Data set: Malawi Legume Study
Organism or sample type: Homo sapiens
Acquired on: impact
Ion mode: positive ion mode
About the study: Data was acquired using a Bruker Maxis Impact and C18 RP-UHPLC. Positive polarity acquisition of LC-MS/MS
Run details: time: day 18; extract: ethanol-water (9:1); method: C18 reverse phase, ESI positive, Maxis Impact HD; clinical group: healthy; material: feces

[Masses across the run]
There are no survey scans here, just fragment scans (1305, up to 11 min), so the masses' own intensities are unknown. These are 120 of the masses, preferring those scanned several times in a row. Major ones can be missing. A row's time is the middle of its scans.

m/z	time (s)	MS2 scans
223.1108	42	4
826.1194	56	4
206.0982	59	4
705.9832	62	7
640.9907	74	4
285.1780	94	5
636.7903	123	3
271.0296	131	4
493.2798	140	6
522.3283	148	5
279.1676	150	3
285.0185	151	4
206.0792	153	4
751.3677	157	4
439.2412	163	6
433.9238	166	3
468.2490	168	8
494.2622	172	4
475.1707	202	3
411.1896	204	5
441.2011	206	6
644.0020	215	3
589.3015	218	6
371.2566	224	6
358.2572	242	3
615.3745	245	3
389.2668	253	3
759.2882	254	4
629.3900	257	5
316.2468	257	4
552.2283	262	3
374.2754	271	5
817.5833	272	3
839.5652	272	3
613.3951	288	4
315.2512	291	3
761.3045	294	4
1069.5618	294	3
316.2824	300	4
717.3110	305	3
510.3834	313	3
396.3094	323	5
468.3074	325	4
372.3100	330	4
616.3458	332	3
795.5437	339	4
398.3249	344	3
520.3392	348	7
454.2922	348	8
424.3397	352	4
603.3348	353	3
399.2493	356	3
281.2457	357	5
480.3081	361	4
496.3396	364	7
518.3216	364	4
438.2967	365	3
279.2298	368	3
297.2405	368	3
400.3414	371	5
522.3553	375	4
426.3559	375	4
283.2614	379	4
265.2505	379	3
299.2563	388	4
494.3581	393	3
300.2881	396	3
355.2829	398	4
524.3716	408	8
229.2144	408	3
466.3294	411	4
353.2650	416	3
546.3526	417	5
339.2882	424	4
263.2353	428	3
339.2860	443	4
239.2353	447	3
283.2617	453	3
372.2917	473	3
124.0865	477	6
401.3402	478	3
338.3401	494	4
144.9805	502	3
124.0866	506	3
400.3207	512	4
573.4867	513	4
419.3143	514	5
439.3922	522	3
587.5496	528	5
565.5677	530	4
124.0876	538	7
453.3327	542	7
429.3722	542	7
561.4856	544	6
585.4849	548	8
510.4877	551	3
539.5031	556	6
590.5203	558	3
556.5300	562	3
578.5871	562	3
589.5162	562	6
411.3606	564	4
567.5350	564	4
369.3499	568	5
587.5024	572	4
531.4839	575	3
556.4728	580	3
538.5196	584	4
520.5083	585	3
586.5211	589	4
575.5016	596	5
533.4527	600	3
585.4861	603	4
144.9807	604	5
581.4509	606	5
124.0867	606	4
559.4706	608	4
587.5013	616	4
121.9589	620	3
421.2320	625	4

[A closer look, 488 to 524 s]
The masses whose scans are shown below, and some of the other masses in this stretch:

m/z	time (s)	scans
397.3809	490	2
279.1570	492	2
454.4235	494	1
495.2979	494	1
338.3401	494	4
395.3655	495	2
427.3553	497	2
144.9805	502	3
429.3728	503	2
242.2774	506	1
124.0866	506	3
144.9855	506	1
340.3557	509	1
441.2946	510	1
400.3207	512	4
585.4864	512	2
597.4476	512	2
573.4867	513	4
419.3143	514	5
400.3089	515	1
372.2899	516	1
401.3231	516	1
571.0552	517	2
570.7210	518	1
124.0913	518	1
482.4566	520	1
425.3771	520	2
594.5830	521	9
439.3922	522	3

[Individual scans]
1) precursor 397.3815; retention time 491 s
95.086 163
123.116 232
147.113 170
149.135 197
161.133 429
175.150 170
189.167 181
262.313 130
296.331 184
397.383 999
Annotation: Composition C29H49+; not identified further. A better scan would help confirm this.

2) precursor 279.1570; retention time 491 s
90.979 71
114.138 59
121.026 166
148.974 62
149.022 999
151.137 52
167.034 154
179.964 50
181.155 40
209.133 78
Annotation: Best ion formula, uncertain: C14H24NaO4+.

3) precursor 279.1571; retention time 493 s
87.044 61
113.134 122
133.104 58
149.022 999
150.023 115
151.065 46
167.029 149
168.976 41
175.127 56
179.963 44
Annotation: Best ion formula, uncertain: C14H24NaO4+.

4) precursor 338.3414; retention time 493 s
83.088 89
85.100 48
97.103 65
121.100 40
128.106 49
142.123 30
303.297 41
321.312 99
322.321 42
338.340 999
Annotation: Likely formula C22H43NO ([M+H]+, ion C22H44NO+).

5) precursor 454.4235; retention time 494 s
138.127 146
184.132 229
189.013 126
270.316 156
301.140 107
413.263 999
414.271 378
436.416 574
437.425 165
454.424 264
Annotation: Best ion formula, uncertain: C28H56NO3+. A better scan would help confirm this. Much of the strong signal is not assigned to this ion.

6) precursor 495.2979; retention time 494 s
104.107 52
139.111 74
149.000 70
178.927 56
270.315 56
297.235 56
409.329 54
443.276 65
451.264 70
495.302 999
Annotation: Best ion formula, uncertain: C29H45NaO3P+. This ion alone may not settle the call.

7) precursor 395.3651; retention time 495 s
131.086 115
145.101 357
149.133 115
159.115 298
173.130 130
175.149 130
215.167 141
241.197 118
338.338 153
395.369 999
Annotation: Best ion formula, uncertain: C29H47+. A better scan would help confirm this.

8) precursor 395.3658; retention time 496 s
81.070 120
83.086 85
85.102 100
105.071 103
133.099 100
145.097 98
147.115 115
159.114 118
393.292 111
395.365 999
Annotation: Best ion formula, uncertain: C29H47+. A better scan would help confirm this.

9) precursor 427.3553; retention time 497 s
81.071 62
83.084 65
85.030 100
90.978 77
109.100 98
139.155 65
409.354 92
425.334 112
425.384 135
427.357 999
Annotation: Best ion formula, uncertain: C29H47O2+. A better scan would help confirm this.

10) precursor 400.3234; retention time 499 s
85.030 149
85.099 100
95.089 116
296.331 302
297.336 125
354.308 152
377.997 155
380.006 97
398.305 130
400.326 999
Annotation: Formula: undetermined. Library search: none.

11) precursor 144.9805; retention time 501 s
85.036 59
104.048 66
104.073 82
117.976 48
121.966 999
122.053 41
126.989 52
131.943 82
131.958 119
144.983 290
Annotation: Best ion formula, uncertain: C2H7ClO3P+. A better scan would help confirm this. Much of the strong signal is not assigned to this ion.

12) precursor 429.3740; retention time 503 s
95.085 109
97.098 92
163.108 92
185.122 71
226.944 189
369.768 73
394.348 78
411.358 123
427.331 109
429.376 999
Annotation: Formula: undetermined. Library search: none.

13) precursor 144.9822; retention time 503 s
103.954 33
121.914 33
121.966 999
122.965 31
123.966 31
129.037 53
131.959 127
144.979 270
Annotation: Reads as inorganic or metal-containing ion.

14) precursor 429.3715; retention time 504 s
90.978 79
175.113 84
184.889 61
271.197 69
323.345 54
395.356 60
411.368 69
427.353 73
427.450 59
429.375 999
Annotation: Best ion formula, uncertain: C29H49O2+. A better scan would help confirm this.

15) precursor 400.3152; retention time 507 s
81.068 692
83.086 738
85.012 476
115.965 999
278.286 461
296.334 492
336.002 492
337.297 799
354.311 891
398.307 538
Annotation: By mass alone: 83.086 C6H11+. Formula: undetermined. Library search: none.

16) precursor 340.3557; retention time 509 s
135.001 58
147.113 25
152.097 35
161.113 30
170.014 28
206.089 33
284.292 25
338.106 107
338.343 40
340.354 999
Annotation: Best ion formula, uncertain: C22H46NO+. A better scan would help confirm this.

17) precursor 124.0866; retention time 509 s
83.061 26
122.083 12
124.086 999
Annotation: Composition C6H10N3+; not identified further. A better scan would help confirm this.
Peak formulas, by exact mass: 83.061 C4H7N2+ | 124.086 precursor

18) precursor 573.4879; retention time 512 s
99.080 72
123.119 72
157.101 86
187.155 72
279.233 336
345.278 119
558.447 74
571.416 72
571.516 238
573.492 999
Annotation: By mass alone: 157.101 C12H13+. Formula: undetermined. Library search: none.

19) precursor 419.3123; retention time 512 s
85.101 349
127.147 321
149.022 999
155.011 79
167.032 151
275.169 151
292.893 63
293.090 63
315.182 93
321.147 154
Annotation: Likely formula C26H42O4 ([M+H]+, ion C26H43O4+). A better scan would help confirm this.
Peak formulas, by exact mass: 85.101 C6H13+ | 127.147 C9H19+ | 149.022 C8H5O3+ | 167.032 C8H7O4+
Possible structures for C26H42O4 [M+H]+ (probability): 8% Diisononyl phthalate, CC(C)CCCCCCOC(=O)c1ccccc1C(=O)OCCCCCCC(C)C | 4% bis(4,5,5-trimethylhexyl) benzene-1,2-dicarboxylate, CC(CCCOC(=O)c1ccccc1C(=O)OCCCC(C)C(C)(C)C)C(C)(C)C | 3% Octyl decyl phthalate, CCCCCCCCCCOC(=O)c1ccccc1C(=O)OCCCCCCCC | 3% bis(4,5-dimethylheptyl) benzene-1,2-dicarboxylate, CCC(C)C(C)CCCOC(=O)c1ccccc1C(=O)OCCCC(C)C(C)CC | 82% not listed

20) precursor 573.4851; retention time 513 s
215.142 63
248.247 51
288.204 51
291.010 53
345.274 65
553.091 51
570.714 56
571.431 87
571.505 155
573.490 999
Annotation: Formula: undetermined. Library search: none.

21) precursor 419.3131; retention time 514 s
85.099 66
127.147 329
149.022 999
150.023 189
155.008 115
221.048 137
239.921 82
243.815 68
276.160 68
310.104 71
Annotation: Likely formula C26H42O4 ([M+H]+, ion C26H43O4+). Class: Benzene and substituted derivatives. A better scan would help confirm this.
Peak formulas, by exact mass: 127.147 C9H19+ | 149.022 C8H5O3+
Possible structures for C26H42O4 [M+H]+ (probability): 9% Diisononyl phthalate, CC(C)CCCCCCOC(=O)c1ccccc1C(=O)OCCCCCCC(C)C | 4% bis(4,5,5-trimethylhexyl) benzene-1,2-dicarboxylate, CC(CCCOC(=O)c1ccccc1C(=O)OCCCC(C)C(C)(C)C)C(C)(C)C | 4% Octyl decyl phthalate, CCCCCCCCCCOC(=O)c1ccccc1C(=O)OCCCCCCCC | 3% bis(4,5-dimethylheptyl) benzene-1,2-dicarboxylate, CCC(C)C(C)CCCOC(=O)c1ccccc1C(=O)OCCCC(C)C(C)CC | 3% Dinonyl phthalate, CCCCCCCCCOC(=O)c1ccccc1C(=O)OCCCCCCCCC | 77% not listed

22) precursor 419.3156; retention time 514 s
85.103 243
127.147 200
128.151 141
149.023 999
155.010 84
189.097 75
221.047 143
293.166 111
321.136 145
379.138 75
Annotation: Likely formula C26H42O4 ([M+H]+, ion C26H43O4+). Class: Benzene and substituted derivatives.
Peak formulas, by exact mass: 127.147 C9H19+ | 149.023 C8H5O3+
Possible structures for C26H42O4 [M+H]+ (probability): 15% Diisononyl phthalate, CC(C)CCCCCCOC(=O)c1ccccc1C(=O)OCCCCCCC(C)C | 5% Octyl decyl phthalate, CCCCCCCCCCOC(=O)c1ccccc1C(=O)OCCCCCCCC | 3% bis(3,4,4-trimethylhexyl) benzene-1,2-dicarboxylate, CCC(C)(C)C(C)CCOC(=O)c1ccccc1C(=O)OCCC(C)C(C)(C)CC | 3% Dinonyl phthalate, CCCCCCCCCOC(=O)c1ccccc1C(=O)OCCCCCCCCC | 74% not listed

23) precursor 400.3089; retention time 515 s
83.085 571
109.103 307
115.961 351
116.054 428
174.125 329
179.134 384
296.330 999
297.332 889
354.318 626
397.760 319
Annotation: By mass alone: 83.085 C6H11+. Formula: undetermined. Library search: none.

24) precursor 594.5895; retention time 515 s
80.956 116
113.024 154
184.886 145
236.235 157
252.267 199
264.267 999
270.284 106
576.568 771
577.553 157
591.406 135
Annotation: By mass alone: 113.024 C5H5O3+. Formula: undetermined. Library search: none.

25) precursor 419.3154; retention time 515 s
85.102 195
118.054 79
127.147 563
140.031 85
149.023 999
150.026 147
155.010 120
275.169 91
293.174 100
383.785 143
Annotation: Likely formula C26H42O4 ([M+H]+, ion C26H43O4+). Class: Benzene and substituted derivatives. A better scan would help confirm this.
Peak formulas, by exact mass: 127.147 C9H19+ | 149.023 C8H5O3+ | 293.174 C17H25O4+
Possible structures for C26H42O4 [M+H]+ (probability): 9% Diisononyl phthalate, CC(C)CCCCCCOC(=O)c1ccccc1C(=O)OCCCCCCC(C)C | 4% bis(4,5,5-trimethylhexyl) benzene-1,2-dicarboxylate, CC(CCCOC(=O)c1ccccc1C(=O)OCCCC(C)C(C)(C)C)C(C)(C)C | 4% Octyl decyl phthalate, CCCCCCCCCCOC(=O)c1ccccc1C(=O)OCCCCCCCC | 3% bis(4,5-dimethylheptyl) benzene-1,2-dicarboxylate, CCC(C)C(C)CCCOC(=O)c1ccccc1C(=O)OCCCC(C)C(C)CC | 3% Dinonyl phthalate, CCCCCCCCCOC(=O)c1ccccc1C(=O)OCCCCCCCCC | 77% not listed

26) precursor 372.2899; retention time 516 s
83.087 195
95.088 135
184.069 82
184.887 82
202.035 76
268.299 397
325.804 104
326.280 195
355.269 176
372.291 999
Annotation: Best ion formula, uncertain: C24H38NO2+.

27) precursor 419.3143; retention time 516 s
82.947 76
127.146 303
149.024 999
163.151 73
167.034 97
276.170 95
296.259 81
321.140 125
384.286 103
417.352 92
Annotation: Likely formula C26H42O4 ([M+H]+, ion C26H43O4+).
Peak formulas, by exact mass: 149.024 C8H5O3+ | 167.034 C8H7O4+
Possible structures for C26H42O4 [M+H]+ (probability): 21% Diisononyl phthalate, CC(C)CCCCCCOC(=O)c1ccccc1C(=O)OCCCCCCC(C)C | 4% Octyl decyl phthalate, CCCCCCCCCCOC(=O)c1ccccc1C(=O)OCCCCCCCC | 3% bis(4,5-dimethylheptyl) benzene-1,2-dicarboxylate, CCC(C)C(C)CCCOC(=O)c1ccccc1C(=O)OCCCC(C)C(C)CC | 72% not listed

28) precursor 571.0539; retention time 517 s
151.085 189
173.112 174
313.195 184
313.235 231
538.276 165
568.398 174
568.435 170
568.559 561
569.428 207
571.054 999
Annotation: Formula: undetermined. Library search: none.

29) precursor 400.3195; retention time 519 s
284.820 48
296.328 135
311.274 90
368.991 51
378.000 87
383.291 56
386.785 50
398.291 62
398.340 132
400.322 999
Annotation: Precursor loses NH3 to 383.291. Formula: undetermined. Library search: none.

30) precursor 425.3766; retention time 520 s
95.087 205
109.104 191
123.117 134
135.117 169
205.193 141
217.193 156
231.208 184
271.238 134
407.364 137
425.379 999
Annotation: Composition C30H49O+; not identified further.

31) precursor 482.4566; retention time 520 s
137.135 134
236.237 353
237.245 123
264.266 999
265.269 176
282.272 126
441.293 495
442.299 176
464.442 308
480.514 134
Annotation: Best ion formula, uncertain: C30H60NO3+. This ion alone may not settle the call.
Peak formulas, by exact mass: 236.237 C16H30N+ | 264.266 C18H34N+ | 464.442 C30H58NO2+

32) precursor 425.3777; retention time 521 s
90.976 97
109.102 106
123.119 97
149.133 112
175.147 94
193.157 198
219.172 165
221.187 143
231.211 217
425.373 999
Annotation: Composition C30H49O+; not identified further. A better scan would help confirm this.

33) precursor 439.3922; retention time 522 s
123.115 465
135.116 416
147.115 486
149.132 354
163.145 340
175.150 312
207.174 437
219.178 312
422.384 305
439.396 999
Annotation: Best ion formula, uncertain: C31H51O+. Much of the strong signal is not assigned to this ion.

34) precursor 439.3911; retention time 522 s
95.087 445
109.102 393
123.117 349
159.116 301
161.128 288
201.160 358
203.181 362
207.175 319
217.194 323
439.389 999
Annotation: Best ion formula, uncertain: C31H51O+.

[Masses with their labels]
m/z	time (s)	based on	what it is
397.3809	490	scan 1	probably C29H49+
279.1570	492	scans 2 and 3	tentatively C14H24NaO4+
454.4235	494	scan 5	tentatively C28H56NO3+ (the spectrum may be mixed)
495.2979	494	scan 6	tentatively C29H45NaO3P+
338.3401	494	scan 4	probably C22H43NO [M+H]+
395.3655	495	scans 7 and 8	tentatively C29H47+
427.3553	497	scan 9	tentatively C29H47O2+
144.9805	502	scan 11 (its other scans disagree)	tentatively C2H7ClO3P+ (the spectrum may be mixed)
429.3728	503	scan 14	tentatively C29H49O2+
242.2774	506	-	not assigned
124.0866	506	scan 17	probably C6H10N3+
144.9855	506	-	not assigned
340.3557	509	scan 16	tentatively C22H46NO+
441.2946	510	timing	probably [M+Na]+ of the molecule that gives 419.3143 (C26H42O4)
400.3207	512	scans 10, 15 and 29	not assigned
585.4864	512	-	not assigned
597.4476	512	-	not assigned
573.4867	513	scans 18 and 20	not assigned
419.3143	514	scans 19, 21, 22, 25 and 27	probably C26H42O4 [M+H]+
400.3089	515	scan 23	not assigned
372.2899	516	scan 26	tentatively C24H38NO2+
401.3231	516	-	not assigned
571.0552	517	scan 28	not assigned
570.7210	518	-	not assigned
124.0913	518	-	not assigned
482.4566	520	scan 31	tentatively C30H60NO3+
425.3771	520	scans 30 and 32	probably C30H49O+
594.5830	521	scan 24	not assigned
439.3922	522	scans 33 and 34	tentatively C31H51O+ (the spectrum may be mixed)

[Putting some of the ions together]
- At 514 s, 2 masses probably come from one molecule, C26H42O4: 419.3143 [M+H]+ and 441.2946 [M+Na]+.